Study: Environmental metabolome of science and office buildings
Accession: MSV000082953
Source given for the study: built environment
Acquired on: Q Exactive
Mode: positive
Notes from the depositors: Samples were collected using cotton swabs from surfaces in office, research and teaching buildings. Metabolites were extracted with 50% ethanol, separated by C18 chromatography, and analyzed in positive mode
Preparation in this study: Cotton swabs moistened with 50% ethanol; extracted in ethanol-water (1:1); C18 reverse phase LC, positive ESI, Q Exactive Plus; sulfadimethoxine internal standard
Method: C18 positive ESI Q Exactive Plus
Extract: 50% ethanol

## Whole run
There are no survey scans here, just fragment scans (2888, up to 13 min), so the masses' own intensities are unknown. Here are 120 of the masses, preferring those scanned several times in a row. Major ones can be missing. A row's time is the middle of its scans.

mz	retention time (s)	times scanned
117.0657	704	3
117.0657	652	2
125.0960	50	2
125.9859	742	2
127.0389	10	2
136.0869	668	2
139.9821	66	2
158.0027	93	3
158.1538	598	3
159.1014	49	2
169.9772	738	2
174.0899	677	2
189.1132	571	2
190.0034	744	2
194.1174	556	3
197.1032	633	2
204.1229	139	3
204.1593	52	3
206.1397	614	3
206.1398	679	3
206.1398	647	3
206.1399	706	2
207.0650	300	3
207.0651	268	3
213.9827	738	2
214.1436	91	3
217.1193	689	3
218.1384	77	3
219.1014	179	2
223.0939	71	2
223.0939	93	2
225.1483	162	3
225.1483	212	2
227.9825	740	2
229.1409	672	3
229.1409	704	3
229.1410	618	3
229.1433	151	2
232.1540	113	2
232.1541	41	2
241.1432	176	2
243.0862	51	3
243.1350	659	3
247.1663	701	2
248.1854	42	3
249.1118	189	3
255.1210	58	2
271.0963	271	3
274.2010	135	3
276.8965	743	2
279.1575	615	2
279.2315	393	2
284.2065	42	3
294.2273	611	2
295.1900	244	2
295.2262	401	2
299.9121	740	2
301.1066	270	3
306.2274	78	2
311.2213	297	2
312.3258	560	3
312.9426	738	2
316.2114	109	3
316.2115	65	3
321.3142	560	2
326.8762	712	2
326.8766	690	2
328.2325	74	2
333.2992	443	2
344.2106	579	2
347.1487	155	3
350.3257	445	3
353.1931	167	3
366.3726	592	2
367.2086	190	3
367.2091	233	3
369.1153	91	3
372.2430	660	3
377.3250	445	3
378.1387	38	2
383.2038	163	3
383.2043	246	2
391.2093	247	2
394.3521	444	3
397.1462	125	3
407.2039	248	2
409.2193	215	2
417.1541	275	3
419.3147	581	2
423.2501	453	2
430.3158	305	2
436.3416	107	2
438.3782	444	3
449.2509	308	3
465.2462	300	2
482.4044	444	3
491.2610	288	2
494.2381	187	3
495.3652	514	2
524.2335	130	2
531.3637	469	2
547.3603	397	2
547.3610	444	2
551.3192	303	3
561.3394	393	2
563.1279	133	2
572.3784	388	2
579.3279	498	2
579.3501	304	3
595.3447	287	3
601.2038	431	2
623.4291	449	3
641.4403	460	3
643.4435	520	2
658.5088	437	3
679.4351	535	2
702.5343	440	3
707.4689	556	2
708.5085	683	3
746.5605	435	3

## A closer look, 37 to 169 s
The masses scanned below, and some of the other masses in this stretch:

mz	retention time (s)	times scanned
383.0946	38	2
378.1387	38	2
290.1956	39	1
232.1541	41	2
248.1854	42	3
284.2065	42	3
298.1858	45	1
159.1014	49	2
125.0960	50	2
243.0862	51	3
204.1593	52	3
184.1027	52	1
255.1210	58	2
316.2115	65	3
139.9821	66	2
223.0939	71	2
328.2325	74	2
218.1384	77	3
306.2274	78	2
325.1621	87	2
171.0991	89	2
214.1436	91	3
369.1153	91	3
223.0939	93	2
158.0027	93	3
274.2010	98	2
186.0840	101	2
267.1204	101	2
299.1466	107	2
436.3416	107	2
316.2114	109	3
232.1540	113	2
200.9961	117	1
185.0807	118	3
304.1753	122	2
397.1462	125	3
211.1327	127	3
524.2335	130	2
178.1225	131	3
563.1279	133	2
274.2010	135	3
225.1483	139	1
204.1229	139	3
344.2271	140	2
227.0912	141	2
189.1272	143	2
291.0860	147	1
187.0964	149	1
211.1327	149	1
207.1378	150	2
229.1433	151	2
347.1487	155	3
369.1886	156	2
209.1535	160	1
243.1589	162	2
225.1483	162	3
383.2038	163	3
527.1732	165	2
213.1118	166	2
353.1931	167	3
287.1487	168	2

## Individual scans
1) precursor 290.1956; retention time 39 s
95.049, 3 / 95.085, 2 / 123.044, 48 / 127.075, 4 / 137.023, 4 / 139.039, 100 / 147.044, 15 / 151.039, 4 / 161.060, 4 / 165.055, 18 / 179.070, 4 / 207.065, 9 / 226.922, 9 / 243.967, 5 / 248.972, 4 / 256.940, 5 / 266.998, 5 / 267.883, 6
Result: Formula: undetermined. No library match.

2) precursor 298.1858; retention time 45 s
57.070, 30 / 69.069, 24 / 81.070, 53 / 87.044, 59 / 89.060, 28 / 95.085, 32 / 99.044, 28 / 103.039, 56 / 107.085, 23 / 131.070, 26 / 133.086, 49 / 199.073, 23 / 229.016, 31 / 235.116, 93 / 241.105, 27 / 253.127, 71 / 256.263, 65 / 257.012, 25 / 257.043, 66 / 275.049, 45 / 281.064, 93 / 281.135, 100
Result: C12H28NO7+; most likely C12H24O7 as [M+NH4]+. No structure assigned. This scan alone may not settle the call. Confidence 0.87.
Peak formulas, by exact mass: 57.070 = C4H9+ | 69.069 = C5H9+ | 81.070 = C6H9+ | 87.044 = C4H7O2+ | 89.060 = C4H9O2+ | 95.085 = C7H11+ | 99.044 = C5H7O2+ | 103.039 = C4H7O3+ | 107.085 = C8H11+ | 131.070 = C6H11O3+ | 133.086 = C6H13O3+ | 253.127 = C10H21O7+

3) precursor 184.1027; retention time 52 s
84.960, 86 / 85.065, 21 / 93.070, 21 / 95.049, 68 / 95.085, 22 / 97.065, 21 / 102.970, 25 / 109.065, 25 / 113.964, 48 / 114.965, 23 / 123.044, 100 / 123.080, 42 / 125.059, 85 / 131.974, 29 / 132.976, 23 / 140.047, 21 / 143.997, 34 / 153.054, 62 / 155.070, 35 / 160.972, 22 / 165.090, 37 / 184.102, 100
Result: Formula: undetermined. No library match.

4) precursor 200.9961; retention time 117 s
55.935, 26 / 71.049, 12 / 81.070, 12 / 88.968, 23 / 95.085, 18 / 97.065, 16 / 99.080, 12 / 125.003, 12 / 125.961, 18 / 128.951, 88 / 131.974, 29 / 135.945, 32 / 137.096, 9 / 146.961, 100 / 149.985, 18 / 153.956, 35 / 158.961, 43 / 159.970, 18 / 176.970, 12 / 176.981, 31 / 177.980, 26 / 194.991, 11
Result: Reads as inorganic or metal-containing ion. Confidence 0.80.

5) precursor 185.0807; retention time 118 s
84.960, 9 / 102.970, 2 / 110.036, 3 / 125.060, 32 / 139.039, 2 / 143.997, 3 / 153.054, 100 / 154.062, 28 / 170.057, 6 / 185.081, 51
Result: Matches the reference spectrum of 3,4,5-Trimethoxyphenol. Formula C9H12O4, ion [M+H]+, structure COc1cc(O)cc(OC)c1OC.
Peak formulas, by exact mass: 125.060 = C7H9O2+ | 139.039 = C7H7O3+ | 153.054 = C8H9O3+ | 154.062 = C8H10O3+• | 185.081 = C9H13O4+ precursor

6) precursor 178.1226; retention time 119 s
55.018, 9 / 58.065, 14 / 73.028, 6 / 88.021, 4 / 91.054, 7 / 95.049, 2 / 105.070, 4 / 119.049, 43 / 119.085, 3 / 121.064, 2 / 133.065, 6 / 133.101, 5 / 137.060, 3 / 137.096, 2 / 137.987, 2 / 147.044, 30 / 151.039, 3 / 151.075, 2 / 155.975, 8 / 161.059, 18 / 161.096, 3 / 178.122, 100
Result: Ion formula C11H16NO+; adduct and structure open. Confidence 0.94.
Peak formulas, by exact mass: 55.018 = C3H3O+ | 58.065 = C3H8N+ | 91.054 = C7H7+ | 95.049 = C6H7O+ | 105.070 = C8H9+ | 119.049 = C8H7O+ | 119.085 = C9H11+ | 121.064 = C8H9O+ | 133.065 = C9H9O+ | 133.101 = C10H13+ | 137.096 = C9H13O+ | 161.096 = C11H13O+ | 178.122 = C11H16NO+ precursor
Candidates for C11H16NO [M]+, with the chance of each: trimethyl(phenacyl)azanium, C[N+](C)(C)CC(=O)c1ccccc1 (19%) | (2-formylphenyl)methyl-trimethylazanium, C[N+](C)(C)Cc1ccccc1C=O (6%) | none of these (75%)

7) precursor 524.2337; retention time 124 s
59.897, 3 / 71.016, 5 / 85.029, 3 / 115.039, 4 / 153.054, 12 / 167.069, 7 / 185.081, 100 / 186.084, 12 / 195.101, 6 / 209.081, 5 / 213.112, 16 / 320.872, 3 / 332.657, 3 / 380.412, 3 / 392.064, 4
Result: C22H38NO13+; most likely C22H34O13 as [M+NH4]+. No structure assigned. Confidence 0.96.
Peak formulas, by exact mass: 115.039 = C5H7O3+ | 153.054 = C8H9O3+ | 167.069 = C9H11O3+ | 185.081 = C9H13O4+ | 195.101 = C11H15O3+ | 209.081 = C11H13O4+ | 213.112 = C11H17O4+

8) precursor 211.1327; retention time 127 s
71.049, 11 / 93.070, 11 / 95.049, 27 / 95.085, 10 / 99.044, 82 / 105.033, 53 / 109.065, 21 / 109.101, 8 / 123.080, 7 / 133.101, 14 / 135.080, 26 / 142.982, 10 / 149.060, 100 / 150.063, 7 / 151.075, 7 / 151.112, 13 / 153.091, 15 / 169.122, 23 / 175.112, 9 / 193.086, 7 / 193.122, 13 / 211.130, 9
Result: Ion formula C12H19O3+; adduct and structure open. Confidence 1.00.
Peak formulas, by exact mass: 71.049 = C4H7O+ | 93.070 = C7H9+ | 95.049 = C6H7O+ | 95.085 = C7H11+ | 99.044 = C5H7O2+ | 105.033 = C7H5O+ | 109.065 = C7H9O+ | 109.101 = C8H13+ | 123.080 = C8H11O+ | 133.101 = C10H13+ | 135.080 = C9H11O+ | 149.060 = C9H9O2+ | 151.075 = C9H11O2+ | 151.112 = C10H15O+ | 153.091 = C9H13O2+ | 169.122 = C10H17O2+ | 175.112 = C12H15O+ | 193.122 = C12H17O2+ | 211.130 = C12H19O3+ precursor

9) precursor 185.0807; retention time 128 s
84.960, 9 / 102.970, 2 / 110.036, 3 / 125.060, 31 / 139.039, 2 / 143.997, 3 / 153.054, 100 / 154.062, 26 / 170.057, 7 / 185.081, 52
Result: C9H12O4, seen as [M+H]+. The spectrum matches 3,4,5-Trimethoxyphenol, COc1cc(O)cc(OC)c1OC (MSI level 2). Class: Benzenoids / Phenols.
Peak formulas, by exact mass: 125.060 = C7H9O2+ | 139.039 = C7H7O3+ | 153.054 = C8H9O3+ | 154.062 = C8H10O3+• | 185.081 = C9H13O4+ precursor

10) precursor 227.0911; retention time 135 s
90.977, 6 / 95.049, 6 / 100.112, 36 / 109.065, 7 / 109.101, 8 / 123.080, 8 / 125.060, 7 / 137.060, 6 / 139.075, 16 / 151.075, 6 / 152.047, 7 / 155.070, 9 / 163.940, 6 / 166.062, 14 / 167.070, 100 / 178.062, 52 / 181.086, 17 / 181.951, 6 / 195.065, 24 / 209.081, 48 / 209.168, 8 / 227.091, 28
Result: Ion formula C11H15O5+; adduct and structure open. May be an in-source fragment. Confidence 1.00.
Peak formulas, by exact mass: 95.049 = C6H7O+ | 109.065 = C7H9O+ | 109.101 = C8H13+ | 123.080 = C8H11O+ | 125.060 = C7H9O2+ | 137.060 = C8H9O2+ | 139.075 = C8H11O2+ | 151.075 = C9H11O2+ | 155.070 = C8H11O3+ | 166.062 = C9H10O3+• | 167.070 = C9H11O3+ | 178.062 = C10H10O3+• | 181.086 = C10H13O3+ | 195.065 = C10H11O4+ | 209.081 = C11H13O4+ | 227.091 = C11H15O5+ precursor

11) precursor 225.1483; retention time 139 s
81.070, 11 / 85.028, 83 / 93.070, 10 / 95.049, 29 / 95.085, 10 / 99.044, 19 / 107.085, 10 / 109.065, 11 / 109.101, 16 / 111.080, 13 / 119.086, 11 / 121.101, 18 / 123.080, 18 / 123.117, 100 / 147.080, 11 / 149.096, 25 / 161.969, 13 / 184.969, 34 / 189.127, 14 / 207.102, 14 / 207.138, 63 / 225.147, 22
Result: Ion formula C13H21O3+; adduct and structure open. Confidence 1.00.
Peak formulas, by exact mass: 81.070 = C6H9+ | 85.028 = C4H5O2+ | 93.070 = C7H9+ | 95.049 = C6H7O+ | 95.085 = C7H11+ | 99.044 = C5H7O2+ | 107.085 = C8H11+ | 109.065 = C7H9O+ | 109.101 = C8H13+ | 111.080 = C7H11O+ | 119.086 = C9H11+ | 121.101 = C9H13+ | 123.080 = C8H11O+ | 123.117 = C9H15+ | 147.080 = C10H11O+ | 149.096 = C10H13O+ | 189.127 = C13H17O+ | 207.138 = C13H19O2+ | 225.147 = C13H21O3+ precursor

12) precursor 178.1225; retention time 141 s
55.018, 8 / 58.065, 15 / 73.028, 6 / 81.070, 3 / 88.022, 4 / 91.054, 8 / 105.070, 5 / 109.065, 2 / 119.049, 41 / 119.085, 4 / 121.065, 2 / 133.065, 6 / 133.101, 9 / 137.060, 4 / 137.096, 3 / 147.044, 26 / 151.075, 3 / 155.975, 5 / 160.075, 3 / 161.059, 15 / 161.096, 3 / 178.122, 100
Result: Ion formula C11H16NO+; adduct and structure open. Confidence 0.94.
Peak formulas, by exact mass: 55.018 = C3H3O+ | 58.065 = C3H8N+ | 81.070 = C6H9+ | 91.054 = C7H7+ | 105.070 = C8H9+ | 109.065 = C7H9O+ | 119.049 = C8H7O+ | 119.085 = C9H11+ | 121.065 = C8H9O+ | 133.065 = C9H9O+ | 133.101 = C10H13+ | 137.096 = C9H13O+ | 161.096 = C11H13O+ | 178.122 = C11H16NO+ precursor
Candidates for C11H16NO [M]+, with the chance of each: trimethyl(phenacyl)azanium, C[N+](C)(C)CC(=O)c1ccccc1 (33%) | none of these (67%)

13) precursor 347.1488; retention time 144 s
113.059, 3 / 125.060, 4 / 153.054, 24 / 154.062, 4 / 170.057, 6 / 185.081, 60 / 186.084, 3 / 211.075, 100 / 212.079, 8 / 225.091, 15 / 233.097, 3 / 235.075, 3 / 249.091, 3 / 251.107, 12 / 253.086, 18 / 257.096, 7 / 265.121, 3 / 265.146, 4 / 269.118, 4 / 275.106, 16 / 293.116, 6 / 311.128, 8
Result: Ion formula probably C19H23O6+. Confidence 0.56.
Peak formulas, by exact mass: 153.054 = C8H9O3+ | 185.081 = C9H13O4+ | 211.075 = C14H11O2+ | 225.091 = C15H13O2+ | 251.107 = C17H15O2+ | 253.086 = C16H13O3+ | 257.096 = C19H13O+ | 269.118 = C17H17O3+ | 275.106 = C19H15O2+ | 293.116 = C19H17O3+ | 311.128 = C19H19O4+

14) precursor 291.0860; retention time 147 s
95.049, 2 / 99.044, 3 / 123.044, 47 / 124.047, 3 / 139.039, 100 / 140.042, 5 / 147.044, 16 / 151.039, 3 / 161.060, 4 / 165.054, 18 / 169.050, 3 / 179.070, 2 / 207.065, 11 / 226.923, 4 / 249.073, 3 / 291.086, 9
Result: [M+H]+, C15H14O6, Oc1cc(O)c2c(c1)OC(c1ccc(O)c(O)c1)C(O)C2, epicatechin [level 2] Could also be 3`,4,4`,5,7-Pentahydroxyflavan (Oc1cc(O)c2c(c1)OC(c1ccc(O)c(O)c1)CC2O). Compound class: Phenylpropanoids and polyketides > Flavonoids.
Peak formulas, by exact mass: 95.049 = C6H7O+ | 123.044 = C7H7O2+ | 139.039 = C7H7O3+ | 147.044 = C9H7O2+ | 151.039 = C8H7O3+ | 161.060 = C10H9O2+ | 165.054 = C9H9O3+ | 169.050 = C8H9O4+ | 179.070 = C10H11O3+ | 207.065 = C11H11O4+ | 291.086 = C15H15O6+ precursor

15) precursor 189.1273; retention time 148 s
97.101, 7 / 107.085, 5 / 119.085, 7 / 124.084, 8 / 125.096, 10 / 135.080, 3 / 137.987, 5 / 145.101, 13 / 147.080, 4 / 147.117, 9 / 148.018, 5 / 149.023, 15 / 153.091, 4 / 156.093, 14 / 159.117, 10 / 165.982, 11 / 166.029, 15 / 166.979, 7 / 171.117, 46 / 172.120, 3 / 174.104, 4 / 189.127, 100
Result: Ion formula C13H17O+; adduct and structure open. Confidence 0.99.
Peak formulas, by exact mass: 97.101 = C7H13+ | 107.085 = C8H11+ | 119.085 = C9H11+ | 135.080 = C9H11O+ | 145.101 = C11H13+ | 147.080 = C10H11O+ | 147.117 = C11H15+ | 156.093 = C12H12+• | 159.117 = C12H15+ | 171.117 = C13H15+ | 189.127 = C13H17O+ precursor

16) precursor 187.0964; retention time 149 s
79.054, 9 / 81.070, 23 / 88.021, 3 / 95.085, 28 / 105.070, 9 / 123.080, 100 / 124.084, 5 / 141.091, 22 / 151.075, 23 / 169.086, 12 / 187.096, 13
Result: Ion formula C9H15O4+; adduct and structure open. Confidence 1.00.
Peak formulas, by exact mass: 79.054 = C6H7+ | 81.070 = C6H9+ | 95.085 = C7H11+ | 105.070 = C8H9+ | 123.080 = C8H11O+ | 141.091 = C8H13O2+ | 151.075 = C9H11O2+ | 169.086 = C9H13O3+ | 187.096 = C9H15O4+ precursor

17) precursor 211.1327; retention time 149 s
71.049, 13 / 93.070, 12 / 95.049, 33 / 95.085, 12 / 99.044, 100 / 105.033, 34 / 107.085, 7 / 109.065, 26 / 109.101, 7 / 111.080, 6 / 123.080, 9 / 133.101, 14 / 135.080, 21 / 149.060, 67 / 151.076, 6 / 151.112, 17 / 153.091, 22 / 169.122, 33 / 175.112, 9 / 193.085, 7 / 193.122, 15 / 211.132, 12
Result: Ion formula C12H19O3+; adduct and structure open. Confidence 1.00.
Peak formulas, by exact mass: 71.049 = C4H7O+ | 93.070 = C7H9+ | 95.049 = C6H7O+ | 95.085 = C7H11+ | 99.044 = C5H7O2+ | 105.033 = C7H5O+ | 107.085 = C8H11+ | 109.065 = C7H9O+ | 109.101 = C8H13+ | 111.080 = C7H11O+ | 123.080 = C8H11O+ | 133.101 = C10H13+ | 135.080 = C9H11O+ | 149.060 = C9H9O2+ | 151.076 = C9H11O2+ | 151.112 = C10H15O+ | 153.091 = C9H13O2+ | 169.122 = C10H17O2+ | 175.112 = C12H15O+ | 193.122 = C12H17O2+ | 211.132 = C12H19O3+ precursor

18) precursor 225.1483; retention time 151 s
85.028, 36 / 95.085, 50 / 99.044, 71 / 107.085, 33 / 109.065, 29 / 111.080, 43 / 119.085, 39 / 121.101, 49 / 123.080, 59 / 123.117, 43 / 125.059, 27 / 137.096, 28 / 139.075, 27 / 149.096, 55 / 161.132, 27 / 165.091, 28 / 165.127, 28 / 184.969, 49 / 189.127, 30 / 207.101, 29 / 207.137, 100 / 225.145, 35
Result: Ion formula C13H21O3+; adduct and structure open. Confidence 1.00.
Peak formulas, by exact mass: 85.028 = C4H5O2+ | 95.085 = C7H11+ | 99.044 = C5H7O2+ | 107.085 = C8H11+ | 109.065 = C7H9O+ | 111.080 = C7H11O+ | 119.085 = C9H11+ | 121.101 = C9H13+ | 123.080 = C8H11O+ | 123.117 = C9H15+ | 125.059 = C7H9O2+ | 137.096 = C9H13O+ | 139.075 = C8H11O2+ | 149.096 = C10H13O+ | 161.132 = C12H17+ | 165.091 = C10H13O2+ | 165.127 = C11H17O+ | 189.127 = C13H17O+ | 207.137 = C13H19O2+

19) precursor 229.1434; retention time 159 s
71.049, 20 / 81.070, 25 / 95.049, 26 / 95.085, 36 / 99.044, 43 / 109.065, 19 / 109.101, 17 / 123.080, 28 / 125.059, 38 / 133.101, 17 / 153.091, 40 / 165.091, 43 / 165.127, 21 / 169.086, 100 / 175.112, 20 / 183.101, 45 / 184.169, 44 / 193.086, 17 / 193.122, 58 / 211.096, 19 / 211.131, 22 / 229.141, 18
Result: C12H21O4+; most likely C12H20O4 as [M+H]+. No structure assigned. Confidence 0.98.
Peak formulas, by exact mass: 71.049 = C4H7O+ | 81.070 = C6H9+ | 95.049 = C6H7O+ | 95.085 = C7H11+ | 99.044 = C5H7O2+ | 109.065 = C7H9O+ | 109.101 = C8H13+ | 123.080 = C8H11O+ | 125.059 = C7H9O2+ | 133.101 = C10H13+ | 153.091 = C9H13O2+ | 165.091 = C10H13O2+ | 165.127 = C11H17O+ | 169.086 = C9H13O3+ | 175.112 = C12H15O+ | 183.101 = C10H15O3+ | 193.122 = C12H17O2+ | 229.141 = C12H21O4+ precursor

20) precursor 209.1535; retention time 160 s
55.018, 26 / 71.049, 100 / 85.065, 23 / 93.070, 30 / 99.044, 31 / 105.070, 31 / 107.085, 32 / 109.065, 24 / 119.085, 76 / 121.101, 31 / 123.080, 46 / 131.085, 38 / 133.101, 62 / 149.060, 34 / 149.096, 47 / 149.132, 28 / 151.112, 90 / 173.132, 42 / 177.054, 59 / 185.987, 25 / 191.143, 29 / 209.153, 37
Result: Ion formula C13H21O2+; adduct and structure open. Confidence 1.00.
Peak formulas, by exact mass: 55.018 = C3H3O+ | 71.049 = C4H7O+ | 85.065 = C5H9O+ | 93.070 = C7H9+ | 99.044 = C5H7O2+ | 105.070 = C8H9+ | 107.085 = C8H11+ | 109.065 = C7H9O+ | 119.085 = C9H11+ | 121.101 = C9H13+ | 123.080 = C8H11O+ | 131.085 = C10H11+ | 133.101 = C10H13+ | 149.096 = C10H13O+ | 149.132 = C11H17+ | 151.112 = C10H15O+ | 173.132 = C13H17+ | 191.143 = C13H19O+ | 209.153 = C13H21O2+ precursor

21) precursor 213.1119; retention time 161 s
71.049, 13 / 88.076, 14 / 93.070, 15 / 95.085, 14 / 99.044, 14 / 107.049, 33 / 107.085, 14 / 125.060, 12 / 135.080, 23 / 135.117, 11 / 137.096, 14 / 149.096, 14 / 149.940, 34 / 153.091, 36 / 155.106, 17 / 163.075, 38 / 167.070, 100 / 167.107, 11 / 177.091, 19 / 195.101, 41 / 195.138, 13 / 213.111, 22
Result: Ion formula C11H17O4+; adduct and structure open. Confidence 1.00. Likely class: Phenols.
Peak formulas, by exact mass: 71.049 = C4H7O+ | 93.070 = C7H9+ | 95.085 = C7H11+ | 99.044 = C5H7O2+ | 107.049 = C7H7O+ | 107.085 = C8H11+ | 125.060 = C7H9O2+ | 135.080 = C9H11O+ | 135.117 = C10H15+ | 137.096 = C9H13O+ | 149.096 = C10H13O+ | 153.091 = C9H13O2+ | 155.106 = C9H15O2+ | 163.075 = C10H11O2+ | 167.070 = C9H11O3+ | 167.107 = C10H15O2+ | 177.091 = C11H13O2+ | 195.101 = C11H15O3+ | 213.111 = C11H17O4+ precursor

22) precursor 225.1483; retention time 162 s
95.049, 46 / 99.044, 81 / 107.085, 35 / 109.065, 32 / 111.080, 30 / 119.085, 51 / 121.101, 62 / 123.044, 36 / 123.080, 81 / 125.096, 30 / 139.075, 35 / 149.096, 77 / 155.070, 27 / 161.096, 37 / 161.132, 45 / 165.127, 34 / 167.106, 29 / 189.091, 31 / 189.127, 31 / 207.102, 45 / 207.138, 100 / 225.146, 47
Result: Ion formula C13H21O3+; adduct and structure open. Confidence 1.00.
Peak formulas, by exact mass: 95.049 = C6H7O+ | 99.044 = C5H7O2+ | 107.085 = C8H11+ | 109.065 = C7H9O+ | 111.080 = C7H11O+ | 119.085 = C9H11+ | 121.101 = C9H13+ | 123.044 = C7H7O2+ | 123.080 = C8H11O+ | 139.075 = C8H11O2+ | 149.096 = C10H13O+ | 155.070 = C8H11O3+ | 161.096 = C11H13O+ | 161.132 = C12H17+ | 165.127 = C11H17O+ | 167.106 = C10H15O2+ | 189.127 = C13H17O+ | 207.138 = C13H19O2+ | 225.146 = C13H21O3+ precursor

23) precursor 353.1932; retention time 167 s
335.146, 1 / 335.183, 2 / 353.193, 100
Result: Ion formula C17H30NaO6+; adduct and structure open. Confidence 0.93.
Peak formulas, by exact mass: 335.183 = C17H28NaO5+ | 353.193 = C17H30NaO6+ precursor

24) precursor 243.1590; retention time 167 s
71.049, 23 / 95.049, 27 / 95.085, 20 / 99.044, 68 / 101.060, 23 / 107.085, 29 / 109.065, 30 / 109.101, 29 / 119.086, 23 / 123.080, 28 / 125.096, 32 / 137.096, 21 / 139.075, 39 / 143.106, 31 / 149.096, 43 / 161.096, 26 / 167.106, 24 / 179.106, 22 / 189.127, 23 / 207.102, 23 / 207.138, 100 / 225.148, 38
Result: C13H23O4+; most likely C13H22O4 as [M+H]+. No structure assigned. Confidence 0.91.
Peak formulas, by exact mass: 71.049 = C4H7O+ | 95.049 = C6H7O+ | 95.085 = C7H11+ | 99.044 = C5H7O2+ | 101.060 = C5H9O2+ | 107.085 = C8H11+ | 109.065 = C7H9O+ | 109.101 = C8H13+ | 119.086 = C9H11+ | 123.080 = C8H11O+ | 137.096 = C9H13O+ | 139.075 = C8H11O2+ | 143.106 = C8H15O2+ | 149.096 = C10H13O+ | 161.096 = C11H13O+ | 167.106 = C10H15O2+ | 179.106 = C11H15O2+ | 189.127 = C13H17O+ | 207.138 = C13H19O2+ | 225.148 = C13H21O3+

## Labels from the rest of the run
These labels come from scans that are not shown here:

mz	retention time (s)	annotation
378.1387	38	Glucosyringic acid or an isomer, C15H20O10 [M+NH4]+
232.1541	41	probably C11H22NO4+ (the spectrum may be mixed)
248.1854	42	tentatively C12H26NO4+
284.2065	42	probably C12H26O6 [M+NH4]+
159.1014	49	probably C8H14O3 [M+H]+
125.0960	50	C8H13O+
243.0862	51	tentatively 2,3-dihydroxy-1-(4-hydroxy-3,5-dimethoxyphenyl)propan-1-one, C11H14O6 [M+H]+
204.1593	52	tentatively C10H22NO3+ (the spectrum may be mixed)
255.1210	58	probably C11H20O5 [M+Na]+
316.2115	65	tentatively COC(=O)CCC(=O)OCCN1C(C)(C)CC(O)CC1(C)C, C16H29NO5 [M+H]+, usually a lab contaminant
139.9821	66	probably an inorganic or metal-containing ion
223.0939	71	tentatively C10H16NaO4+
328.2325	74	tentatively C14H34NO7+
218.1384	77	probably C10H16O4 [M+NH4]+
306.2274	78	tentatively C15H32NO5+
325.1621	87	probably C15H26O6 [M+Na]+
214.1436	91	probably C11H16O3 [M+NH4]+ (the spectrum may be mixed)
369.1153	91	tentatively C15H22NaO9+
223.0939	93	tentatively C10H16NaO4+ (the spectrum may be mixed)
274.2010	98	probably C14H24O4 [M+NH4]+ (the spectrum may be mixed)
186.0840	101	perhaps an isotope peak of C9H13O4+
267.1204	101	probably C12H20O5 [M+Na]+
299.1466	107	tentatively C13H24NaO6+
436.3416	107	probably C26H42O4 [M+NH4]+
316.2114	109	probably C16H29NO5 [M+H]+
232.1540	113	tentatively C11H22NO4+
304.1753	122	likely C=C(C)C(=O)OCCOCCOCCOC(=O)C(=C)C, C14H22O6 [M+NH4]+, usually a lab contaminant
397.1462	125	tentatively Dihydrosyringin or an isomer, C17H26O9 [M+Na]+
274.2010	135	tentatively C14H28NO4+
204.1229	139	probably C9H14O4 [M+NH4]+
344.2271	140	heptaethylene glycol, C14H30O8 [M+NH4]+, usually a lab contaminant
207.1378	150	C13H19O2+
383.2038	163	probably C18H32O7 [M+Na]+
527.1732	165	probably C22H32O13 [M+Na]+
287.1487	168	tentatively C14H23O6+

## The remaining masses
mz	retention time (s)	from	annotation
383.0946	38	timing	probably [M+Na]+ of the molecule that gives 378.1387 (Glucosyringic acid or an isomer)
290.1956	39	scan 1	unknown
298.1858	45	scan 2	probably C12H24O7 [M+NH4]+
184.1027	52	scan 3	unknown
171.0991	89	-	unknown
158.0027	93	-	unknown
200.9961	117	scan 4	probably an inorganic or metal-containing ion
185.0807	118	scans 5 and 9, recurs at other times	putatively 3,4,5-Trimethoxyphenol, C9H12O4 [M+H]+ (perhaps background, or a peak's tail)
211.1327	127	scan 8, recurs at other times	C12H19O3+ (perhaps background, or a peak's tail)
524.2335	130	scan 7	probably C22H34O13 [M+NH4]+
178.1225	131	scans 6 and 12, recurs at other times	C11H16NO+ (perhaps background, or a peak's tail)
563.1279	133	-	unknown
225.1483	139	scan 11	C13H21O3+
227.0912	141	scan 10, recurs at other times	C11H15O5+ (perhaps background, or a peak's tail)
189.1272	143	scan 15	C13H17O+
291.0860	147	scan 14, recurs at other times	putatively epicatechin or an isomer, C15H14O6 [M+H]+ (perhaps background, or a peak's tail)
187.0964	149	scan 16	C9H15O4+
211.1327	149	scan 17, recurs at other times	C12H19O3+ (perhaps background, or a peak's tail)
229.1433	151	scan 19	probably C12H20O4 [M+H]+
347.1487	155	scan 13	tentatively C19H23O6+
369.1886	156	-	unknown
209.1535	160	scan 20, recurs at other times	C13H21O2+ (perhaps background, or a peak's tail)
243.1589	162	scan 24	probably C13H22O4 [M+H]+
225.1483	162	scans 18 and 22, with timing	probably [M+H-H2O]+ of the molecule that gives 243.1589 (C13H22O4)
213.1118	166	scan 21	C11H17O4+
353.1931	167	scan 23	C17H30NaO6+

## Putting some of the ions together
- At 38 s, 2 masses probably come from one molecule, Glucosyringic acid or an isomer (C15H20O10): 378.1387 [M+NH4]+ and 383.0946 [M+Na]+.
- At 162 s, 2 masses probably come from one molecule, C13H22O4: 243.1589 [M+H]+ and 225.1483 [M+H-H2O]+.